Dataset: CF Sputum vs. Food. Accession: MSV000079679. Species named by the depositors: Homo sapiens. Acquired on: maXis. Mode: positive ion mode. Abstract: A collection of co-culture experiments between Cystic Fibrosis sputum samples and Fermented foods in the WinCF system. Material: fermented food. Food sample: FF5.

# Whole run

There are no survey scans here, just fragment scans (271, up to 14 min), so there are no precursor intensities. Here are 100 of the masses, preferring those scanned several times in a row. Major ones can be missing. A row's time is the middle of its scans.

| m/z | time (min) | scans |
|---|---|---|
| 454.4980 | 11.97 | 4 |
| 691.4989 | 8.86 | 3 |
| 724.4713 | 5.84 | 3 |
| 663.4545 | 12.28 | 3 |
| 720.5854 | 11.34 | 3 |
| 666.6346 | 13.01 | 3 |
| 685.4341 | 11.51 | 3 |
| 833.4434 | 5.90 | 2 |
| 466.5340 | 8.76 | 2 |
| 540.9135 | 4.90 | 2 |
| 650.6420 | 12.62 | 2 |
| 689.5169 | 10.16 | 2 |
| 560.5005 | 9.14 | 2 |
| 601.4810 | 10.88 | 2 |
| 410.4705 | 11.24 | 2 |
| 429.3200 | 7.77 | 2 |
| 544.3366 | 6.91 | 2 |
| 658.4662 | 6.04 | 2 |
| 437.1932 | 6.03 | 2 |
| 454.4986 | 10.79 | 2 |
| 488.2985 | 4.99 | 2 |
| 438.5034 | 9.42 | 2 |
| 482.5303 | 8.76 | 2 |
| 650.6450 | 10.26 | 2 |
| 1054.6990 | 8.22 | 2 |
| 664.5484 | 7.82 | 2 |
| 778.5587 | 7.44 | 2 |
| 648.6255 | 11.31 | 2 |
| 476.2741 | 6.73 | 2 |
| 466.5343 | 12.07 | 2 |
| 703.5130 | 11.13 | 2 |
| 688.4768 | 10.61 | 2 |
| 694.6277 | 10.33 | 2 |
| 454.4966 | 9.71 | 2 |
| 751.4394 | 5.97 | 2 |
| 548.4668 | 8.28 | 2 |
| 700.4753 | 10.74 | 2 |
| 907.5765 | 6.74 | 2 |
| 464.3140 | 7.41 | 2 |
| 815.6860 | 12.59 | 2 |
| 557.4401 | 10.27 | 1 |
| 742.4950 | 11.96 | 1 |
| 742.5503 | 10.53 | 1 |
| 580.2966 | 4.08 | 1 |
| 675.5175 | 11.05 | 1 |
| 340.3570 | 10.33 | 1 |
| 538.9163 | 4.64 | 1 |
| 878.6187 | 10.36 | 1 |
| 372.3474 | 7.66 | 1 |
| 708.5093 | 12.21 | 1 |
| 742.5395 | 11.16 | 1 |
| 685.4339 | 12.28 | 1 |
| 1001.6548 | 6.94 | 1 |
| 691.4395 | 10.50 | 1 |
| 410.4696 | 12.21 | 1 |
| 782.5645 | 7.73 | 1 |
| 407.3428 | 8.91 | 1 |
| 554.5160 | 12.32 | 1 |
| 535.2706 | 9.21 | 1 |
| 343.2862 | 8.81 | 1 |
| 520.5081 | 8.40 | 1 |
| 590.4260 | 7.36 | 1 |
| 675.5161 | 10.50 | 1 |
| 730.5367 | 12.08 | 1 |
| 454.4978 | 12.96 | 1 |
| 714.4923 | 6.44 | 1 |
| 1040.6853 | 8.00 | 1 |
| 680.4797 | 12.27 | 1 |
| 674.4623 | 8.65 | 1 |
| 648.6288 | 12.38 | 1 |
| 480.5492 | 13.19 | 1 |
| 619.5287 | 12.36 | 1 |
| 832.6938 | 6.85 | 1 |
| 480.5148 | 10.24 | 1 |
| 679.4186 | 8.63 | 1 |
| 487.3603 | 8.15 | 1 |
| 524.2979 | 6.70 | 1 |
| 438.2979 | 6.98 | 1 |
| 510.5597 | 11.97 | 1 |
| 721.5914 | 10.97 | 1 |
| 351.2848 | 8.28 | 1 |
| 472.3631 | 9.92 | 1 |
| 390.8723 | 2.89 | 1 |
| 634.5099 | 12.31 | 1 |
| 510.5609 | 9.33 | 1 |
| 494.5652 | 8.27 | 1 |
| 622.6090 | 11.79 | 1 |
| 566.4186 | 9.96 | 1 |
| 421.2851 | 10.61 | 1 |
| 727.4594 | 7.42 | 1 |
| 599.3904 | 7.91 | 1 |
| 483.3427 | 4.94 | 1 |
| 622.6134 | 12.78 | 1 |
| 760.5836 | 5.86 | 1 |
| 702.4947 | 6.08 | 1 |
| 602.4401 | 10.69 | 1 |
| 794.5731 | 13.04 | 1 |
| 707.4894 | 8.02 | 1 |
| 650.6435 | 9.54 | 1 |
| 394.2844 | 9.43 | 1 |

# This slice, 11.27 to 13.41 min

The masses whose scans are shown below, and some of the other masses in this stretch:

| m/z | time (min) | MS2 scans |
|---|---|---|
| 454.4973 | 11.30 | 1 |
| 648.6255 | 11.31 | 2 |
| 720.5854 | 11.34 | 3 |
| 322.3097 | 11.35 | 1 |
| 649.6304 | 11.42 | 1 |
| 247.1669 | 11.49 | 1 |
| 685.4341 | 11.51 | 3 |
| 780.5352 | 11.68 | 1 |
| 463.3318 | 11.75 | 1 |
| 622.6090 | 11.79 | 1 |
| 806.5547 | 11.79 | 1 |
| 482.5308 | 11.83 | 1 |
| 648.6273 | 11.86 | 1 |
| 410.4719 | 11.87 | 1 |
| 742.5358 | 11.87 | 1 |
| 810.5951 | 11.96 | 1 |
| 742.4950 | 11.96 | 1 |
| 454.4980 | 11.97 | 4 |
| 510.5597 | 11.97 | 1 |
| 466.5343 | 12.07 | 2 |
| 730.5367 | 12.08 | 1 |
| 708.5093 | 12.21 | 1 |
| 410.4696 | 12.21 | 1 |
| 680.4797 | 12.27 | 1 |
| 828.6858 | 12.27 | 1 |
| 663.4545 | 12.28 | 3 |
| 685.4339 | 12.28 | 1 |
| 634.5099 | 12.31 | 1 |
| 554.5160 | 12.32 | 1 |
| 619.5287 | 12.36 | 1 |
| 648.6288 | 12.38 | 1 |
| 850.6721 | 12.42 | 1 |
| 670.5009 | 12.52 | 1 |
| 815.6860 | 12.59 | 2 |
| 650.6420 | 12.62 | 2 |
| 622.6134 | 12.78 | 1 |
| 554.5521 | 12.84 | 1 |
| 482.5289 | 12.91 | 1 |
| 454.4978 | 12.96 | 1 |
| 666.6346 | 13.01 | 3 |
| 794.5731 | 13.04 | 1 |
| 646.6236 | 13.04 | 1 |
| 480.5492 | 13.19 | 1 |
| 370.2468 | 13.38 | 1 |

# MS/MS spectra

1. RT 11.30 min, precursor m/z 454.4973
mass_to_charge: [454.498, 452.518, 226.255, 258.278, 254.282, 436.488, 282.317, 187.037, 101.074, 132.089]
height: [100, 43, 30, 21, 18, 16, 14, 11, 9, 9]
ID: Ion formula probably C30H64NO+. This scan alone may not settle the call.

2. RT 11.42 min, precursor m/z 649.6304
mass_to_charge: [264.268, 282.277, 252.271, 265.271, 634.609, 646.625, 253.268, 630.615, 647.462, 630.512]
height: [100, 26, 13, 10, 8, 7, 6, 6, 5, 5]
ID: A weak lead: Cer 42:2;O2, C42H81NO3, [M+H]+. What was isolated is the M+1 isotope of that ion. Estimated probability 0.57.

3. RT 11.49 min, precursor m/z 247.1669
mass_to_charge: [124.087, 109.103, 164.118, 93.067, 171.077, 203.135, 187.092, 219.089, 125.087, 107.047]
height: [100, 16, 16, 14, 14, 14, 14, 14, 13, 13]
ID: Ion formula probably C12H19N6+. The call may need more than this one scan. Some main peaks are unassigned, so the spectrum may be mixed.

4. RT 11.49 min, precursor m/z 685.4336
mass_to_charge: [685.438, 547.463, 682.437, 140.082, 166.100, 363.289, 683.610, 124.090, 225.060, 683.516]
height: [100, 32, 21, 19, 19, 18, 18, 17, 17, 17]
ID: Ion formula probably C42H63NaO4P+. Another ion of the same compound would help confirm this.

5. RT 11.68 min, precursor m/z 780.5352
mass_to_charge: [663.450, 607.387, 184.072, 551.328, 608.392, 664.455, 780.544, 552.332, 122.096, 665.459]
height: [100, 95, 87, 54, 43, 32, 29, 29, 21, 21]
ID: Small ions: 122.096 C8H12N+.

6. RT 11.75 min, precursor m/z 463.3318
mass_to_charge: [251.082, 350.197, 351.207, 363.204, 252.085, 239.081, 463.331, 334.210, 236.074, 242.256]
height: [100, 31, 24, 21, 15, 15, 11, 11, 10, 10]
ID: Ion formula probably C30H43N2O2+. Estimated probability 0.80.
Peak formulas, by exact mass:
  239.081 C14H11N2O2+
  251.082 C15H11N2O2+
  351.207 C22H27N2O2+
  463.331 C30H43N2O2+ precursor

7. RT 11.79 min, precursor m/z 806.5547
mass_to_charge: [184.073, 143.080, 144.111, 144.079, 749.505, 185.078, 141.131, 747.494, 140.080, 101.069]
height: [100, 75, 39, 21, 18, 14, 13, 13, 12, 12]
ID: Unassigned.

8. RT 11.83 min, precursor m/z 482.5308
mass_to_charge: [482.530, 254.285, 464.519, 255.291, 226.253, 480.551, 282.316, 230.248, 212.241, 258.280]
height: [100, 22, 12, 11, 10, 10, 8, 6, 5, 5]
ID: Ion formula probably C32H68NO+. This scan alone may not settle the call.

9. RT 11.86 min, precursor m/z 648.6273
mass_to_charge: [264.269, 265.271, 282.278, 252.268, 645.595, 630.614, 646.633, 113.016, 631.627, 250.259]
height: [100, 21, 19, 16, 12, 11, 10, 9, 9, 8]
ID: Cer 18:1;O2/24:1, C42H81NO3, [M+H]+; ceramide by its class-specific fragments.
Peak formulas, by exact mass:
  264.269 C18H34N+

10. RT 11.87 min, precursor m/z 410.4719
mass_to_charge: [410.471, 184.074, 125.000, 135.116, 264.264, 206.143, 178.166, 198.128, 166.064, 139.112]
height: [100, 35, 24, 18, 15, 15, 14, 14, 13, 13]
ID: Small ions: 139.112 C9H15O+.

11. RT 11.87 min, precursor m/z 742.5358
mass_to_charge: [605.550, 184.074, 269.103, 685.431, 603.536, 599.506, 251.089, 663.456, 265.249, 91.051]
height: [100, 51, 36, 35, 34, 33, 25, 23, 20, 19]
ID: Ion formula probably C41H77NO8P+. This scan alone may not settle the call.

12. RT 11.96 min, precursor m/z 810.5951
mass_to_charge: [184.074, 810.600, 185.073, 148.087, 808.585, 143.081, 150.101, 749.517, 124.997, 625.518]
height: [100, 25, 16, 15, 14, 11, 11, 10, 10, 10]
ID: Small ions: 143.081 C6H11N2O2+.

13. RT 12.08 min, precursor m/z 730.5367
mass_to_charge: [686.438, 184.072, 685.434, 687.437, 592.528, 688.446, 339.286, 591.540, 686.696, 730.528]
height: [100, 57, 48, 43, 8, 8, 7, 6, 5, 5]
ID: Level 3: PC 32:2 | C40H76NO8P | [M+H]+.

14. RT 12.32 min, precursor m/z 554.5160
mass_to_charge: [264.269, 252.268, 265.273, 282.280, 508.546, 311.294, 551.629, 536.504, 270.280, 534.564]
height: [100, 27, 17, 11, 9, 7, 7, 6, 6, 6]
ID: C34H68NO4+; most likely C34H67NO4 as [M+H]+. No structure assigned. Estimated probability 0.93.
Peak formulas, by exact mass:
  252.268 C17H34N+
  264.269 C18H34N+
  270.280 C17H36NO+
  282.280 C18H36NO+
  311.294 C20H39O2+
  536.504 C34H66NO3+ (H2O lost)

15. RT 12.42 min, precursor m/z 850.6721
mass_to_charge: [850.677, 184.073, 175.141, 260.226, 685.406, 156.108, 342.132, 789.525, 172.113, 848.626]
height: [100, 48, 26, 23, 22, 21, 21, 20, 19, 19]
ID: Lipid: PC O-42:5 (C50H92NO7P, [M+H]+).
Peak formulas, by exact mass:
  172.113 C12H14N+
  850.677 C50H93NO7P+ precursor

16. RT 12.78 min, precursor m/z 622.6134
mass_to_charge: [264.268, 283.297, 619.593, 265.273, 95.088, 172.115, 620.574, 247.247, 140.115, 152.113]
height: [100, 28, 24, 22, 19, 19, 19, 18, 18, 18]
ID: Ion formula probably C40H80NO3+. Some main peaks are unassigned, so the spectrum may be mixed.

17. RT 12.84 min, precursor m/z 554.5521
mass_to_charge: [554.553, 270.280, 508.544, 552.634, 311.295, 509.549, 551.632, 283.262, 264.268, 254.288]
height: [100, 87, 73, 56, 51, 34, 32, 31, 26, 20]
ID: Ion formula probably C35H72NO3+.

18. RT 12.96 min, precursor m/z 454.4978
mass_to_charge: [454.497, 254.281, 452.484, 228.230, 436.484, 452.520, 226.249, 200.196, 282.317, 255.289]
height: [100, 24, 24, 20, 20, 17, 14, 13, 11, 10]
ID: Ion formula probably C30H64NO+.

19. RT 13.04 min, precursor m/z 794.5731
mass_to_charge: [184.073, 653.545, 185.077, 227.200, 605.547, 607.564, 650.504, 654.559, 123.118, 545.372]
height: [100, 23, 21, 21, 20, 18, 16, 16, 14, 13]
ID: Ion formula probably C45H81NO8P+. This scan alone may not settle the call. Estimated probability 0.77.
Peak formulas, by exact mass:
  607.564 C39H75O4+
  654.559 C39H77NO4P+

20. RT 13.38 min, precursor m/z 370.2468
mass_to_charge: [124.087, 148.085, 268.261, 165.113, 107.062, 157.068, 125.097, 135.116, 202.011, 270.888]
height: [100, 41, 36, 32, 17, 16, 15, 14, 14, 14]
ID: Small ions: 125.097 C8H13O+, 124.087 C6H10N3+.

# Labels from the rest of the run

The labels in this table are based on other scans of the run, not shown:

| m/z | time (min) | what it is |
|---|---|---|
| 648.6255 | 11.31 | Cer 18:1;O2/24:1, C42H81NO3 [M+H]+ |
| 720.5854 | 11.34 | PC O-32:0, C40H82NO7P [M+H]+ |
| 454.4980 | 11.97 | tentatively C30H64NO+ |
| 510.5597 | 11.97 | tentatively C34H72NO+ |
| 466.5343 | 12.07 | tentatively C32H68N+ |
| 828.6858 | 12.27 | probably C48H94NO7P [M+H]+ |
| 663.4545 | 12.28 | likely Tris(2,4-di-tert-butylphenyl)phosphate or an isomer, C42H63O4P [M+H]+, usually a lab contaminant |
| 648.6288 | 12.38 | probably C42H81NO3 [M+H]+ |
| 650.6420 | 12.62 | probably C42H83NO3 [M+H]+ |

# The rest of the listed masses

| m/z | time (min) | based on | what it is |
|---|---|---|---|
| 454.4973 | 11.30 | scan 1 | tentatively C30H64NO+ |
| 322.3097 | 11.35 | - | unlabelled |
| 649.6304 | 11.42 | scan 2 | perhaps an isotope peak of C42H82NO3+ |
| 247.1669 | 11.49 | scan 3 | tentatively C12H19N6+ (the spectrum may be mixed) |
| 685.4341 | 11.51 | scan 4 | tentatively C42H63NaO4P+ |
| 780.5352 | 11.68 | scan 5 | unlabelled |
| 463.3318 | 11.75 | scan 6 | tentatively C30H43N2O2+ |
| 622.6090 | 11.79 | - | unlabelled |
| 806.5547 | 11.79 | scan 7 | unlabelled |
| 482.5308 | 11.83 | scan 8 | tentatively C32H68NO+ |
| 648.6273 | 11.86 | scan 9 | Cer 18:1;O2/24:1, C42H81NO3 [M+H]+ |
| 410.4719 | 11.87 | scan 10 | unlabelled |
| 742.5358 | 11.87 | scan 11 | tentatively C41H77NO8P+ |
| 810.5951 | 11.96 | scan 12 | unlabelled |
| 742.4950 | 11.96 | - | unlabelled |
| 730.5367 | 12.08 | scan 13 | PC 32:2, C40H76NO8P [M+H]+ |
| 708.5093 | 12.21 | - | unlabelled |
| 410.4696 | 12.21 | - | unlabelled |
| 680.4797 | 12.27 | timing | probably [M+NH4]+ of the molecule that gives 663.4545 (likely Tris(2,4-di-tert-butylphenyl)phosphate or an isomer), usually a lab contaminant |
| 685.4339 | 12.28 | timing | probably [M+Na]+ of the molecule that gives 663.4545 (likely Tris(2,4-di-tert-butylphenyl)phosphate or an isomer), usually a lab contaminant |
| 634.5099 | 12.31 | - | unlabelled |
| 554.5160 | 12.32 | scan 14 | probably C34H67NO4 [M+H]+ |
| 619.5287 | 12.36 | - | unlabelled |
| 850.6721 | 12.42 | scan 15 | PC O-42:5, C50H92NO7P [M+H]+ |
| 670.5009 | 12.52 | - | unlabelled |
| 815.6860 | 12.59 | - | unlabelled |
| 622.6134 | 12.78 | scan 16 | tentatively C40H80NO3+ (the spectrum may be mixed) |
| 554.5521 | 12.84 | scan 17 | tentatively C35H72NO3+ |
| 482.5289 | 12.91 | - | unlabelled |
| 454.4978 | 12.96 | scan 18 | tentatively C30H64NO+ |
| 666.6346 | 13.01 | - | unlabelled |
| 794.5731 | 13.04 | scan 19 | tentatively C45H81NO8P+ |
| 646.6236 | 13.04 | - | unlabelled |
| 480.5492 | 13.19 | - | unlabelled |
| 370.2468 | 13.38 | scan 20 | unlabelled |

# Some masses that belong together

- At 12.28 min, 3 masses probably come from one molecule, likely Tris(2,4-di-tert-butylphenyl)phosphate or an isomer (C42H63O4P), usually a lab contaminant: 663.4545 [M+H]+, 685.4339 [M+Na]+ and 680.4797 [M+NH4]+.